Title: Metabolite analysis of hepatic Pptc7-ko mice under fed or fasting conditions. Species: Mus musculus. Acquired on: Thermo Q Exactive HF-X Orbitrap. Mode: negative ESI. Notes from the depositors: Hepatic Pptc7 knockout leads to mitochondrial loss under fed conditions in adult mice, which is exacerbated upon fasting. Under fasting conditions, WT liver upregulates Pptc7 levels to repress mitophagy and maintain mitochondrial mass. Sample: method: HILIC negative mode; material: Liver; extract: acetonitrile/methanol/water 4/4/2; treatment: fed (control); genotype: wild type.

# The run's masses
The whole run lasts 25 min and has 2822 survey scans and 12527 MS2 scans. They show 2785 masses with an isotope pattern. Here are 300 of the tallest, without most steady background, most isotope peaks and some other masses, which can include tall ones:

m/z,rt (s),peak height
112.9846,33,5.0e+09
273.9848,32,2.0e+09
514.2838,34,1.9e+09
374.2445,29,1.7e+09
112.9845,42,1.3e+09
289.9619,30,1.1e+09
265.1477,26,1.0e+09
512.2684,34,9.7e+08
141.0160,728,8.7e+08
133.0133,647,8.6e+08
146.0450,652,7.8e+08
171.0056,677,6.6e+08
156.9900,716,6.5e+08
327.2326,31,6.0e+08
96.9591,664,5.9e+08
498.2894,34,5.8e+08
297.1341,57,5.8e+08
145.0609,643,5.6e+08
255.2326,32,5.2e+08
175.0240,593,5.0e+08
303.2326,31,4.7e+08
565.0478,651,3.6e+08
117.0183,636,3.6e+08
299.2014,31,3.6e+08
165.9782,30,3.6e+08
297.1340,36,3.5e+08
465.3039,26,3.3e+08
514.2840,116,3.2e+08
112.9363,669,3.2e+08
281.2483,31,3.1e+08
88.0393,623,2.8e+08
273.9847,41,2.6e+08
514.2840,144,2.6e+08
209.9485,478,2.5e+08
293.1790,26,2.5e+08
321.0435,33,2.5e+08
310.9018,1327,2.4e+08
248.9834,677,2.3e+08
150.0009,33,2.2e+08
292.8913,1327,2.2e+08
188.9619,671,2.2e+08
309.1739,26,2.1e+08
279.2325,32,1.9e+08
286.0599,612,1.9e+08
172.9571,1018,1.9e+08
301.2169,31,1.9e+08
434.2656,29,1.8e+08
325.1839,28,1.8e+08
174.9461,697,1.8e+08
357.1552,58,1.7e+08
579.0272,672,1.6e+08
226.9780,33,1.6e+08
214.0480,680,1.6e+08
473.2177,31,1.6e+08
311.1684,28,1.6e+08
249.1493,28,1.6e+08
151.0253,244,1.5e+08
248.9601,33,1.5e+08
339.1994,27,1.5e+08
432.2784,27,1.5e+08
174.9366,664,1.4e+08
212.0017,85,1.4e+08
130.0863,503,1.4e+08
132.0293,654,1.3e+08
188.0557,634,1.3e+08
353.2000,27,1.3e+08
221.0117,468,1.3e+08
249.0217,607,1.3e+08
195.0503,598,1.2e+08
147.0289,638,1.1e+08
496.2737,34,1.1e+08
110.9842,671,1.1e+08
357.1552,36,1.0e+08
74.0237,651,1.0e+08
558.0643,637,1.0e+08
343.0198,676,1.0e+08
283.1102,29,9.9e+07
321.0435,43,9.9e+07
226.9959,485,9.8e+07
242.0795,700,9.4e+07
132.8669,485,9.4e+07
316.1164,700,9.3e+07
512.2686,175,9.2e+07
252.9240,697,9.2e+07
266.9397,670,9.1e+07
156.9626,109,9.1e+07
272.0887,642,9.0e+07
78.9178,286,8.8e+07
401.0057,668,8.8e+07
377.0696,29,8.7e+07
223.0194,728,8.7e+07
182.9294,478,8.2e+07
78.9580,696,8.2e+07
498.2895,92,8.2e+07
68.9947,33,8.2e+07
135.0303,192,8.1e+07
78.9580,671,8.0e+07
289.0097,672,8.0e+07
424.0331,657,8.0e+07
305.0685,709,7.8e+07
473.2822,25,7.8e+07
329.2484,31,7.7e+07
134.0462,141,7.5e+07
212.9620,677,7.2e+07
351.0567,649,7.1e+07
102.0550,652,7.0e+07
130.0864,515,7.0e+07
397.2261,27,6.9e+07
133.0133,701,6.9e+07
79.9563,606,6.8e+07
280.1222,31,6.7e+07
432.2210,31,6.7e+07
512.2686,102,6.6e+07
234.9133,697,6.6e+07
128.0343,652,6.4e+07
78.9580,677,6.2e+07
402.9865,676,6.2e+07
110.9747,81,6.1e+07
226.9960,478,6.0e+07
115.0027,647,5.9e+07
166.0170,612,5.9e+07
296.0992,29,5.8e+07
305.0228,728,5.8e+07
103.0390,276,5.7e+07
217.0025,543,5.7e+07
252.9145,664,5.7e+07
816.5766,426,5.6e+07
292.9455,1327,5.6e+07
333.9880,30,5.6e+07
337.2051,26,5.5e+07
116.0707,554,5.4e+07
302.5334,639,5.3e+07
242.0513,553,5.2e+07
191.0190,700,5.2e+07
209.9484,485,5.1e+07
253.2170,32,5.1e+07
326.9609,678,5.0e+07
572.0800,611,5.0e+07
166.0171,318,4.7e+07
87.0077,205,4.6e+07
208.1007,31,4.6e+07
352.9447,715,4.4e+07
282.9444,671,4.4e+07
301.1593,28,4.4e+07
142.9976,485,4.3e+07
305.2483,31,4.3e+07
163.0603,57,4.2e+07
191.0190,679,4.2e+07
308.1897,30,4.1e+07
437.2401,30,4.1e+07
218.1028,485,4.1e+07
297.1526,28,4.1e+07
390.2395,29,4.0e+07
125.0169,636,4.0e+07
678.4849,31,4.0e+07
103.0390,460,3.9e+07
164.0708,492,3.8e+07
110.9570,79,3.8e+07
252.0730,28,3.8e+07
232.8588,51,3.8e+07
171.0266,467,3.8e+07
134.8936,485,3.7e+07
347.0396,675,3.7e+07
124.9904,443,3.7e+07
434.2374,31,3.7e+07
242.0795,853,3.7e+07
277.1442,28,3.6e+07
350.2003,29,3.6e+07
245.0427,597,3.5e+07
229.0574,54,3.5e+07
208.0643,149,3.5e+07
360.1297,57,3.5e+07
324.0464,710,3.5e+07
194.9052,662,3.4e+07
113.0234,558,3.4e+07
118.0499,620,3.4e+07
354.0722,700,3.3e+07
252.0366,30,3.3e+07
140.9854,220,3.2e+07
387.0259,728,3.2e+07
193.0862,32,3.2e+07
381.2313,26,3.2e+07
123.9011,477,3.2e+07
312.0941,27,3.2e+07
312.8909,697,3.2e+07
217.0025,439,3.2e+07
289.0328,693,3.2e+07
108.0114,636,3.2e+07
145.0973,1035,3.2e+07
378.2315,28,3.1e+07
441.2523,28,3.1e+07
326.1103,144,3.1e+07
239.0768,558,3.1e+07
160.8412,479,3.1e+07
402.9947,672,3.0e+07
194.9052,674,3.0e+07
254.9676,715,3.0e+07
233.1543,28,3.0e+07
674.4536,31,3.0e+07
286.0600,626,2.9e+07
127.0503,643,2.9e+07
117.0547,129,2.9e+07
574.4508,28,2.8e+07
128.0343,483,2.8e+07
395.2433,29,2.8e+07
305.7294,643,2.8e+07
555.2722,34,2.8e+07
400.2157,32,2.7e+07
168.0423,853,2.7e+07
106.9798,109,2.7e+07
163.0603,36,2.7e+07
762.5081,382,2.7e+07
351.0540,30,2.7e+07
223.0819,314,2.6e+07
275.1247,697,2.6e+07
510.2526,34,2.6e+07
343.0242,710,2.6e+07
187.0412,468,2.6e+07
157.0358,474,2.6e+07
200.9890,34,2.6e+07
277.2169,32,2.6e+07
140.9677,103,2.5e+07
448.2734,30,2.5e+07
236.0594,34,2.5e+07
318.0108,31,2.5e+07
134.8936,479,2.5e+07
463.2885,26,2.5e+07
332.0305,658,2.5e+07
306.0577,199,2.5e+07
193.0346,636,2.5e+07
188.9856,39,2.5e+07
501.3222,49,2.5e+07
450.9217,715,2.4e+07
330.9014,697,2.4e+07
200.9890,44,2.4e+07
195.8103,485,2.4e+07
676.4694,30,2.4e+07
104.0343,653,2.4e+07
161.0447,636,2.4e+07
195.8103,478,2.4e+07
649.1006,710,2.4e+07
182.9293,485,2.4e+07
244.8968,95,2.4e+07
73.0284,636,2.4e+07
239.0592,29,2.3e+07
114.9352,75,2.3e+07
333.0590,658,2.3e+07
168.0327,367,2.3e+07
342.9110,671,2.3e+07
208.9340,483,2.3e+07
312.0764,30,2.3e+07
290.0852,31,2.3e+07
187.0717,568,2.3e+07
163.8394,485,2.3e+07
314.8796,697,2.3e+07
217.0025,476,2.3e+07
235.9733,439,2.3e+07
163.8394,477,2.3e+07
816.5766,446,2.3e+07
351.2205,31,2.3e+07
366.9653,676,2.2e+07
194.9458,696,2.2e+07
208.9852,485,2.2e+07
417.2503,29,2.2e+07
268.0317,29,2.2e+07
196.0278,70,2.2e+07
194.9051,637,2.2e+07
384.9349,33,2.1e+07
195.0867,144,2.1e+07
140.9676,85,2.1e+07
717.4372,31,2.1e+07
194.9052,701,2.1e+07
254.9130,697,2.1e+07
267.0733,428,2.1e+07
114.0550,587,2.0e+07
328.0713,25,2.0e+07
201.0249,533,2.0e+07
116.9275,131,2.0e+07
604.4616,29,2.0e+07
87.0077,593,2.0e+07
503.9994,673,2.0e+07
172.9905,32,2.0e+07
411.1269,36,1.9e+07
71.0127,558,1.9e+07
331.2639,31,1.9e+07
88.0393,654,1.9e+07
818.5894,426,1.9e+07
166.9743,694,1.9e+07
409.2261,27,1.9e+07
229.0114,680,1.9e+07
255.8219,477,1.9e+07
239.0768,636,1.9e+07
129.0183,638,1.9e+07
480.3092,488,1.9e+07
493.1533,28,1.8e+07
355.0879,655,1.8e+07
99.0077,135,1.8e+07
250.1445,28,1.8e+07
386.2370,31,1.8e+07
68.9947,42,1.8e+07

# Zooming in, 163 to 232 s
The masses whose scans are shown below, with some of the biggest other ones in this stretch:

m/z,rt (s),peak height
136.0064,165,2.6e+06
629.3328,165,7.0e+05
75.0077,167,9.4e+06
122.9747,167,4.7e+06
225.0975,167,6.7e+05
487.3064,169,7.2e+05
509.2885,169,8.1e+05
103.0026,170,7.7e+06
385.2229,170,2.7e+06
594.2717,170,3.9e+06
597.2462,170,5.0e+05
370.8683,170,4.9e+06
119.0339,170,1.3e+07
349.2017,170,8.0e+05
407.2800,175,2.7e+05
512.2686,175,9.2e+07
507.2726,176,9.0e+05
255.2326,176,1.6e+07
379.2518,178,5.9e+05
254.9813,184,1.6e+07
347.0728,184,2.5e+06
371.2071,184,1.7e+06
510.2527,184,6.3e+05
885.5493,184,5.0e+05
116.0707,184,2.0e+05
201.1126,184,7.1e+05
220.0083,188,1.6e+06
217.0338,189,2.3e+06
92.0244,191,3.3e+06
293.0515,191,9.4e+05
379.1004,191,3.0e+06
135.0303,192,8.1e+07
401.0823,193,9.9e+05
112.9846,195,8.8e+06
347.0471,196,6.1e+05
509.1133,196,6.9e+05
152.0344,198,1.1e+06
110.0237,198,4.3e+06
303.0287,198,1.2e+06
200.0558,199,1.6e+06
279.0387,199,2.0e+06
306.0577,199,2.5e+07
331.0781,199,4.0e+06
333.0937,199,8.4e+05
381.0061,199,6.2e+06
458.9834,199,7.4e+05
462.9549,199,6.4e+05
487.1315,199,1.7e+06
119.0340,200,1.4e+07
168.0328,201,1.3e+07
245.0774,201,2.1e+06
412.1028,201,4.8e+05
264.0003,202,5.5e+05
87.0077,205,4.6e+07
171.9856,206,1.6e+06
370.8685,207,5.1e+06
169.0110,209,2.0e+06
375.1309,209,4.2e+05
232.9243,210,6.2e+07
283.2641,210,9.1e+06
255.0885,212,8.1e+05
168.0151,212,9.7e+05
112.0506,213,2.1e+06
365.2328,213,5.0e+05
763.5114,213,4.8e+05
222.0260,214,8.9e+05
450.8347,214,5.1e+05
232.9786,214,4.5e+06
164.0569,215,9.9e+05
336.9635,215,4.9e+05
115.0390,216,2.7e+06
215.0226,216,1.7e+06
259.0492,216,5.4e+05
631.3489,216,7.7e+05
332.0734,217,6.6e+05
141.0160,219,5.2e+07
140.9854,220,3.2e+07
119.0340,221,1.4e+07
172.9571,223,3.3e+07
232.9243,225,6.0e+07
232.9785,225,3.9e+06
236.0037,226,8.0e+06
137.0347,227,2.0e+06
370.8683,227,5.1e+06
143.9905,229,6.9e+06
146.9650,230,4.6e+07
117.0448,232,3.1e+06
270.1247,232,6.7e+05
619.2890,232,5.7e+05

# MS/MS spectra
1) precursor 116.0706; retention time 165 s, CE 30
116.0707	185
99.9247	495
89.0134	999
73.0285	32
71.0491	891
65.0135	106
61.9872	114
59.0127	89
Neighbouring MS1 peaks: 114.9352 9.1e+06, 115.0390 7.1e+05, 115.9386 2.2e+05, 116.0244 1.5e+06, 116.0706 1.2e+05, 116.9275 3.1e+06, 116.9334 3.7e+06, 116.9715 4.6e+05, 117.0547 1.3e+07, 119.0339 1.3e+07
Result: Neutral losses: CH3NO to 71.0491. Fragments: 71.0491 C4H7O-, 59.0127 C2H3O2-. Composition C5H10NO2-; not identified further. The spectrum may be mixed.

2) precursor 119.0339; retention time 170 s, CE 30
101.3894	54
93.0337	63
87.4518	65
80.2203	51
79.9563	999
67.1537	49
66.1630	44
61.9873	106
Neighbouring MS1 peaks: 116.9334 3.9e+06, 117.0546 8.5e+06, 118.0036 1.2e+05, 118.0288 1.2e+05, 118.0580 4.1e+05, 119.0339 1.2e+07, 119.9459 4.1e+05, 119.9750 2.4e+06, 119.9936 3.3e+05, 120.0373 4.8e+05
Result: Ion formula probably C4H7O4-. This scan alone may not settle the call. Much of the strong signal is not assigned to this ion.

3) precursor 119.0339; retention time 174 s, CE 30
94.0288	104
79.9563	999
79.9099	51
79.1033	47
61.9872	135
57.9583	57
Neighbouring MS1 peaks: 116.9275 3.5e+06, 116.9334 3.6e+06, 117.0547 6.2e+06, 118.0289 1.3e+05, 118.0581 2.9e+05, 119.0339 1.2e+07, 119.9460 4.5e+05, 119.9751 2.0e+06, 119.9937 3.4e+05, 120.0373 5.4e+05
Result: Ion formula probably C4H7O4-. This scan alone may not settle the call. Much of the strong signal is not assigned to this ion.

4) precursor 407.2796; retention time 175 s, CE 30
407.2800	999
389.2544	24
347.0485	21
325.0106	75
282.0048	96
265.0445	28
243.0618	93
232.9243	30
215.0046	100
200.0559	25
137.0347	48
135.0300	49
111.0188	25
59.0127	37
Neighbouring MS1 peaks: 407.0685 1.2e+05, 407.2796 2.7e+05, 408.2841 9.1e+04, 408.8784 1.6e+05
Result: Ion formula probably C24H39O5-. This scan alone may not settle the call.

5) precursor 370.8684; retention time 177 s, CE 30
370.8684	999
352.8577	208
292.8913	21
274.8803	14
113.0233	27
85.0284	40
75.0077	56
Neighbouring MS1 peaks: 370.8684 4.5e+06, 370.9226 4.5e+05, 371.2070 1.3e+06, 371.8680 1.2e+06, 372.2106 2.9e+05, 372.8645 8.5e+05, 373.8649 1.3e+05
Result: Unassigned.

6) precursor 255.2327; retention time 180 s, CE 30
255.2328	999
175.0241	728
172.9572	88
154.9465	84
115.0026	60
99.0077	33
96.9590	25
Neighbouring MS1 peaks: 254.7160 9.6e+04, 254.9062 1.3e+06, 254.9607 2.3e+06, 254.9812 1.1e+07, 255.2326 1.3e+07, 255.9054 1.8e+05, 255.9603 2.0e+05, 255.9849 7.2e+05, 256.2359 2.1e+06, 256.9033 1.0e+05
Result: Ion formula probably C16H31O2-. This spectrum alone may not be enough to confirm it. The spectrum may be mixed.

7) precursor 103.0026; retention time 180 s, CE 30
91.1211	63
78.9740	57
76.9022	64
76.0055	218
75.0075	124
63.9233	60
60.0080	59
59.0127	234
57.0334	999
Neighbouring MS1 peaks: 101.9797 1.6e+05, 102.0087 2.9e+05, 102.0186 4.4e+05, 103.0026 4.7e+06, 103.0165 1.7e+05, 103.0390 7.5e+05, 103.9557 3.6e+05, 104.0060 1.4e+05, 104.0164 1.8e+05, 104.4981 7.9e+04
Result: Neutral losses: CO to 75.0075, CO2 to 59.0127.

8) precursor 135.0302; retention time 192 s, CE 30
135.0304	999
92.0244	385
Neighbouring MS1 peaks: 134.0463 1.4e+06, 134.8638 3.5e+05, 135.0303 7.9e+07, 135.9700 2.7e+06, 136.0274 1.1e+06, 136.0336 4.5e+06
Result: Neutral losses: HNCO to 92.0244. Composition C5H3N4O-; not identified further. Estimated probability 0.98. Likely class: Imidazopyrimidines. This scan alone may not settle the call.

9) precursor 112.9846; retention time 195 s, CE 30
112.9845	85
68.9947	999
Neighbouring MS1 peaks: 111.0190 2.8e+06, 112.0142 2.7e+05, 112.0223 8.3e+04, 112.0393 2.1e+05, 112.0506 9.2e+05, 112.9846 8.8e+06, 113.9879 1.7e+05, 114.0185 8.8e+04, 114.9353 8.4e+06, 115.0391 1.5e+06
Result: Neutral losses: CO2 to 68.9947. [M-H]- of C2HF3O2; best candidate, uncertain: Trifluoroacetic acid, O=C(O)C(F)(F)F. Estimated probability 0.65.
Ranked candidates for C2HF3O2 [M-H]-: Trifluoroacetic acid, O=C(O)C(F)(F)F (0.65) | none of these (0.35)

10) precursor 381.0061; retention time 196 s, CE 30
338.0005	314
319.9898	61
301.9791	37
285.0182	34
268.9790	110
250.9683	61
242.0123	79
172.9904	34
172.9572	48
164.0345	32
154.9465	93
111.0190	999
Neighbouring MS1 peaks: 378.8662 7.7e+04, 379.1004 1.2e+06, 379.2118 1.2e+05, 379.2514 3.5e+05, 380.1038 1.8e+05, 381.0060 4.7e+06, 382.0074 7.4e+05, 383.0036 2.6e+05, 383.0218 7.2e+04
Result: Formula candidates: C11H13N2O9S2- 0.35.

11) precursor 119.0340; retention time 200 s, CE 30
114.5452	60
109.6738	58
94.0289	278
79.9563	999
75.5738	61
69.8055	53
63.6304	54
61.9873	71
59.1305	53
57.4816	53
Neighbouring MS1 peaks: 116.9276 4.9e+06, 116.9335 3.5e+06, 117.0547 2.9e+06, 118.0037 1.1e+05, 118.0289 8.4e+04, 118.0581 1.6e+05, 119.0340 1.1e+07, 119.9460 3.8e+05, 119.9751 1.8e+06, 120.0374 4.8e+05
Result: Ion formula probably C4H7O4-. This scan alone may not settle the call. Much of the strong signal is not assigned to this ion.

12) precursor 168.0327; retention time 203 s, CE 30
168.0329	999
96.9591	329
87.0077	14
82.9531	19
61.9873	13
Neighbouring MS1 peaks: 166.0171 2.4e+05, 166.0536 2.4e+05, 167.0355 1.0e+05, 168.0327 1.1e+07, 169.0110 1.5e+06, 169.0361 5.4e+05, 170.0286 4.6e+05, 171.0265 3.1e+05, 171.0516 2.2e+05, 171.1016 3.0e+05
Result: Likely inorganic or metal-containing ion. Estimated probability 0.80.

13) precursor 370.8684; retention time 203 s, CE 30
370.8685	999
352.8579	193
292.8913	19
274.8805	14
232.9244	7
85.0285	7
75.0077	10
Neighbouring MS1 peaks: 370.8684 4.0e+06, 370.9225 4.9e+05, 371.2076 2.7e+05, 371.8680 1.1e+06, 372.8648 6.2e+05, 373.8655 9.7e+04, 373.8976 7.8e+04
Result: Likely inorganic or metal-containing ion. This scan alone may not settle the call. Estimated probability 0.78.

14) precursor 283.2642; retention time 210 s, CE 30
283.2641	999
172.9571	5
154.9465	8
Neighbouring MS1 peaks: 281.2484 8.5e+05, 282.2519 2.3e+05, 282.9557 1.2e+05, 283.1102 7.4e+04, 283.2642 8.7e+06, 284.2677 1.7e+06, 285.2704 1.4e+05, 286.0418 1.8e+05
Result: Composition C18H35O2-; not identified further.

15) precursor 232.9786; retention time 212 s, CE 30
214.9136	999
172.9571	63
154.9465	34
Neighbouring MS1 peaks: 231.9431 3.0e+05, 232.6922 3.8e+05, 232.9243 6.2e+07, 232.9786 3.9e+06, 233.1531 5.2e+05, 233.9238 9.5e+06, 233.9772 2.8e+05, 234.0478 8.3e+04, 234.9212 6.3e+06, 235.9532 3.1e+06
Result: Likely inorganic or metal-containing ion. Estimated probability 0.80. The spectrum may be mixed.

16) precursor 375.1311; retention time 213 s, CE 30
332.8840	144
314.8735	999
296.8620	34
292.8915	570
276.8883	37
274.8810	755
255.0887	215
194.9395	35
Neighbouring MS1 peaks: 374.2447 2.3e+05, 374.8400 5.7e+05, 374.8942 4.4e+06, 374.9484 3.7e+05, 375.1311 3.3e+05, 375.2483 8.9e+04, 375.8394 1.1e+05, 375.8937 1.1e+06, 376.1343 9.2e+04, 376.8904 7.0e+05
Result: Composition C17H19N4O6-; not identified further. Much of the strong signal is not assigned to this ion. The spectrum may be mixed.

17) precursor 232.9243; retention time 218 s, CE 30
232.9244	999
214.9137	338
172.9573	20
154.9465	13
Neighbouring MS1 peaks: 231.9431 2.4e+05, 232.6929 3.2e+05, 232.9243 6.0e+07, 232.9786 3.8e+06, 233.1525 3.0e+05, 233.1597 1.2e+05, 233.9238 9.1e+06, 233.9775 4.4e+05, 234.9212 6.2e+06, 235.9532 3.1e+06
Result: Likely inorganic or metal-containing ion. Estimated probability 0.80.

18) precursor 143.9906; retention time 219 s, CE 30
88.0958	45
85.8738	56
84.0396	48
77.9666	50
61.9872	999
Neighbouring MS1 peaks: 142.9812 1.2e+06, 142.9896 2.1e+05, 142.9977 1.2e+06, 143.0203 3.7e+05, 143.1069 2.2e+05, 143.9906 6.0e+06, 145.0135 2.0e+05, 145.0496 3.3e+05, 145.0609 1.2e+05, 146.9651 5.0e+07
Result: Likely inorganic or metal-containing ion. Estimated probability 0.65.

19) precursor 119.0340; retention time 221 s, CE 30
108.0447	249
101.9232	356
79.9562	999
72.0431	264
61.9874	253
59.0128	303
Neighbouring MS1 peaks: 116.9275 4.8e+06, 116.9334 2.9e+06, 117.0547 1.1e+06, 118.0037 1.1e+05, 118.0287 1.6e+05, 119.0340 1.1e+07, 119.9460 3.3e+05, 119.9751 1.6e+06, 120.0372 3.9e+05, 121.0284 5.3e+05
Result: Neutral losses: C2H4O2 to 59.0128.

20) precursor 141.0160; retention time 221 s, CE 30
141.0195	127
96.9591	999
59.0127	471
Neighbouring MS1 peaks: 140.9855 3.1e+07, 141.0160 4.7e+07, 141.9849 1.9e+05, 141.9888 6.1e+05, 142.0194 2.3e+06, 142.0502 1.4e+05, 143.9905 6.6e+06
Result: Ion formula probably C4H6NaO4-. Another ion of the same compound would help confirm this.

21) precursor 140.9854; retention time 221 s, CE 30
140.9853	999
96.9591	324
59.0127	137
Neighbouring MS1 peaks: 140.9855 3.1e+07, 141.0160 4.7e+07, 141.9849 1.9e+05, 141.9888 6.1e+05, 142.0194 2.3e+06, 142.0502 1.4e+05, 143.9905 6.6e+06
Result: Ion formula probably C2H5O5S-. This scan alone may not settle the call. Estimated probability 0.83. The spectrum may be mixed.

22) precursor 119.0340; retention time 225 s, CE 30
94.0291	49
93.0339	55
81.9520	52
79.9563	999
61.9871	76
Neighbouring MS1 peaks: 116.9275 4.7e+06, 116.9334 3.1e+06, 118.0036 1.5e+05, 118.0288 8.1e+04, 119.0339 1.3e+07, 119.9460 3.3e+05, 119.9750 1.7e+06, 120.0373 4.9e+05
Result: Ion formula probably C4H7O4-. This scan alone may not settle the call. Much of the strong signal is not assigned to this ion.

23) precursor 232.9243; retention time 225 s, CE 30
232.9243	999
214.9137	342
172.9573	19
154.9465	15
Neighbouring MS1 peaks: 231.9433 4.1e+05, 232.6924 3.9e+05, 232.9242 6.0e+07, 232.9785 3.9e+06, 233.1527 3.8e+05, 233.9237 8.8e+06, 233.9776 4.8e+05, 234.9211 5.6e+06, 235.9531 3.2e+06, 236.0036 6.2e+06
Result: Likely inorganic or metal-containing ion. Estimated probability 0.80.

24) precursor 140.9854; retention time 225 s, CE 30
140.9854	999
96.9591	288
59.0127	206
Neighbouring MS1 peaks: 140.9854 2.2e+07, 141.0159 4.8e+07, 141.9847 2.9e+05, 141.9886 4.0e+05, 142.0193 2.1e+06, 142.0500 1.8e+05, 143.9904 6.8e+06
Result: Ion formula probably C2H5O5S-. This scan alone may not settle the call. Estimated probability 0.84. The spectrum may be mixed.

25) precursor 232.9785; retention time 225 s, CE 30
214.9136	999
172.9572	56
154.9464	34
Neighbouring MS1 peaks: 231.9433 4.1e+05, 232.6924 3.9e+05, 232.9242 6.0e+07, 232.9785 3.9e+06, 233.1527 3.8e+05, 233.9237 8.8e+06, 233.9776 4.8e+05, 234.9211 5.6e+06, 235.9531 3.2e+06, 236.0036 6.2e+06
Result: Likely inorganic or metal-containing ion. Estimated probability 0.80. The spectrum may be mixed.

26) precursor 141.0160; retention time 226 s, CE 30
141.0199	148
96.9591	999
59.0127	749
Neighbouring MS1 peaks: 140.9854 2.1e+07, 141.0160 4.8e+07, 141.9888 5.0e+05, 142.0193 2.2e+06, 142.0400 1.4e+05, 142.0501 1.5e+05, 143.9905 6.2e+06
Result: Ion formula probably C4H6NaO4-. Another ion of the same compound would help confirm this.

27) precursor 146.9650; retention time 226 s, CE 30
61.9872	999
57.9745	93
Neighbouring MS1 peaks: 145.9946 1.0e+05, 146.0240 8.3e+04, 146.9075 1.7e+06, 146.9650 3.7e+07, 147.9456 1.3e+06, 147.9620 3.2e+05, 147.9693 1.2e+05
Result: Likely inorganic or metal-containing ion. Estimated probability 0.65.

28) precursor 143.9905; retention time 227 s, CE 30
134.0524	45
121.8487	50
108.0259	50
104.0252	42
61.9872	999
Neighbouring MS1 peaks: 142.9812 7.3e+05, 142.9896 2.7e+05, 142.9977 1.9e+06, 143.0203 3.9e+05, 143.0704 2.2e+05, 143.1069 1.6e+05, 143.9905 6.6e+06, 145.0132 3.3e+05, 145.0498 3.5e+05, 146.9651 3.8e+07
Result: Likely inorganic or metal-containing ion. Estimated probability 0.65.

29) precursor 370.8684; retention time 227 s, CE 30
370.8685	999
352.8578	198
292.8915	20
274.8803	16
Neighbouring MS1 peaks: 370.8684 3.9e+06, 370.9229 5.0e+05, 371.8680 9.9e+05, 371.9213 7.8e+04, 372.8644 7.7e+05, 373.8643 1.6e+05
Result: Likely inorganic or metal-containing ion. This scan alone may not settle the call. Estimated probability 0.78.

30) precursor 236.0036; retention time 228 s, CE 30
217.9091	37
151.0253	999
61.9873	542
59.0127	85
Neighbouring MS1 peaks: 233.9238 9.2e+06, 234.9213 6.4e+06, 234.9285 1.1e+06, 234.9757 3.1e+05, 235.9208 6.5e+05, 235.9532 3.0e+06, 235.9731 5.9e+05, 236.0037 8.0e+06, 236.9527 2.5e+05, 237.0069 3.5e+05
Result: Formula candidates: C7H10NO4S2- 0.26.

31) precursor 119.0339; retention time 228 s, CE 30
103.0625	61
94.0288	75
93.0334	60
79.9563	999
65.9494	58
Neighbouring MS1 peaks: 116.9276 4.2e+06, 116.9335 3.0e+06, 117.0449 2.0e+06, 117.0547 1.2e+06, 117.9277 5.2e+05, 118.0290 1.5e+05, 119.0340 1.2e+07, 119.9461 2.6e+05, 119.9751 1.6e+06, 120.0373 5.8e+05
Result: Ion formula probably C4H7O4-. This scan alone may not settle the call. Much of the strong signal is not assigned to this ion.

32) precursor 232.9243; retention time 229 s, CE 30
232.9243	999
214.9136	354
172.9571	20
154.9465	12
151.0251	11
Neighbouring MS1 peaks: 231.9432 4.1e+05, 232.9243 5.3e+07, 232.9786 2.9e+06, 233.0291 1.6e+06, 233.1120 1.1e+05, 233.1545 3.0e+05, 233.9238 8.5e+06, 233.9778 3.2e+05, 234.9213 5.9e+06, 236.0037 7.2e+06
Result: Likely inorganic or metal-containing ion. Estimated probability 0.80.

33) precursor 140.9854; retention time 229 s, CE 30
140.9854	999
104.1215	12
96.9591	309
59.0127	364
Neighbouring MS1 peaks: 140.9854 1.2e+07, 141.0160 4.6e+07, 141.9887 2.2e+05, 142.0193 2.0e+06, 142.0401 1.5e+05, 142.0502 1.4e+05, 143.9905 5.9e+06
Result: Ion formula probably C2H5O5S-. This scan alone may not settle the call. Estimated probability 0.84. The spectrum may be mixed.

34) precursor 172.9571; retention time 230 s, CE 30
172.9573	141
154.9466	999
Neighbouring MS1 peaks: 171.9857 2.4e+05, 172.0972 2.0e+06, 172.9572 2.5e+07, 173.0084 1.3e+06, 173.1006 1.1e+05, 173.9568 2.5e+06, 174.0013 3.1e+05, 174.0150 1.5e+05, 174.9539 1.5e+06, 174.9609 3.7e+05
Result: Likely inorganic or metal-containing ion. Estimated probability 0.65.

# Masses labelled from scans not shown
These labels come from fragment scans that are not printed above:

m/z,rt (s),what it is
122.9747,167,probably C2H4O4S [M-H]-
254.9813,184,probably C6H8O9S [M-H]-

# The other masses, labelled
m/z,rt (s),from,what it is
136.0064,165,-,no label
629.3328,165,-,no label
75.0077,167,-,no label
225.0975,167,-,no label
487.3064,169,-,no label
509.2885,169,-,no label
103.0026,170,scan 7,no label
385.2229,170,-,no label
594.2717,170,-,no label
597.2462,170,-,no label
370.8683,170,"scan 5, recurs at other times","no label (perhaps background, or a peak's tail)"
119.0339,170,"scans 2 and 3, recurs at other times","tentatively C4H7O4- (the spectrum may be mixed) (perhaps background, or a peak's tail)"
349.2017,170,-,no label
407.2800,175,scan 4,tentatively C24H39O5-
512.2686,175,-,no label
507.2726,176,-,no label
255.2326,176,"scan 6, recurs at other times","tentatively C16H31O2- (the spectrum may be mixed) (perhaps background, or a peak's tail)"
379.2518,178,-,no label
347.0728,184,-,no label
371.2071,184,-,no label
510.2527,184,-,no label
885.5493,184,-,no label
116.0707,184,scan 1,probably C5H10NO2- (the spectrum may be mixed)
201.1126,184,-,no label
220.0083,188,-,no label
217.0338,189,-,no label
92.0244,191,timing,probably an in-source fragment of the molecule that gives 135.0303 (C5H3N4O-)
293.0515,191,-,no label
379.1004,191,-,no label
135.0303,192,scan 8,probably C5H3N4O-
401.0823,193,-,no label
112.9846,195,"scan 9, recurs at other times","tentatively Trifluoroacetic acid, C2HF3O2 [M-H]-, usually a lab contaminant (perhaps background, or a peak's tail)"
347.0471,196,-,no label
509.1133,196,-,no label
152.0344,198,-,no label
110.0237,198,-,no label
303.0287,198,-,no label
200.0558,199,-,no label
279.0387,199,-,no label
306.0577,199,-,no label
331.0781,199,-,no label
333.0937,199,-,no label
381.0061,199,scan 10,no label
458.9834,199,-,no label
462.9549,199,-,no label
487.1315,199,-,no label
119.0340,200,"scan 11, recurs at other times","tentatively C4H7O4- (the spectrum may be mixed) (perhaps background, or a peak's tail)"
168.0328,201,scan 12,probably an inorganic or metal-containing ion
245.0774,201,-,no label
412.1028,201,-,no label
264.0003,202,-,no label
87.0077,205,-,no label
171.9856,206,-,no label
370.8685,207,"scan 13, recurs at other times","probably an inorganic or metal-containing ion (perhaps background, or a peak's tail)"
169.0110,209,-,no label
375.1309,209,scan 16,probably C17H19N4O6- (the spectrum may be mixed)
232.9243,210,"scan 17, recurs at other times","probably an inorganic or metal-containing ion (perhaps background, or a peak's tail)"
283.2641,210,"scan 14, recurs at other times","probably C18H35O2- (perhaps background, or a peak's tail)"
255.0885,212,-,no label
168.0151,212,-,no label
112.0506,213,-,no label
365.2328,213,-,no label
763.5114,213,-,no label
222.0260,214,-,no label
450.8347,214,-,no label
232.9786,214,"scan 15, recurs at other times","probably an inorganic or metal-containing ion (perhaps background, or a peak's tail)"
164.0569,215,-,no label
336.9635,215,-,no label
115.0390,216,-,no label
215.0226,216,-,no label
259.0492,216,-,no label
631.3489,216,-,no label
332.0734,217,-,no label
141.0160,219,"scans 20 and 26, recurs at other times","tentatively C4H6NaO4- (perhaps background, or a peak's tail)"
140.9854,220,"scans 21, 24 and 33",tentatively C2H5O5S- (the spectrum may be mixed)
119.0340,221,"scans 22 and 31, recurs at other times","tentatively C4H7O4- (the spectrum may be mixed) (perhaps background, or a peak's tail)"
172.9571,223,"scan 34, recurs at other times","probably an inorganic or metal-containing ion (perhaps background, or a peak's tail)"
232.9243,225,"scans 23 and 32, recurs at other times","probably an inorganic or metal-containing ion (perhaps background, or a peak's tail)"
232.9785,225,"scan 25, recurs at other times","probably an inorganic or metal-containing ion (perhaps background, or a peak's tail)"
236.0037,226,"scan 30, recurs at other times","no label (perhaps background, or a peak's tail)"
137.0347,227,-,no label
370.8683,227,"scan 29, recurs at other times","probably an inorganic or metal-containing ion (perhaps background, or a peak's tail)"
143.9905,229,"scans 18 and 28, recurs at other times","probably an inorganic or metal-containing ion (perhaps background, or a peak's tail)"
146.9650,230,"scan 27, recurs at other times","probably an inorganic or metal-containing ion (perhaps background, or a peak's tail)"
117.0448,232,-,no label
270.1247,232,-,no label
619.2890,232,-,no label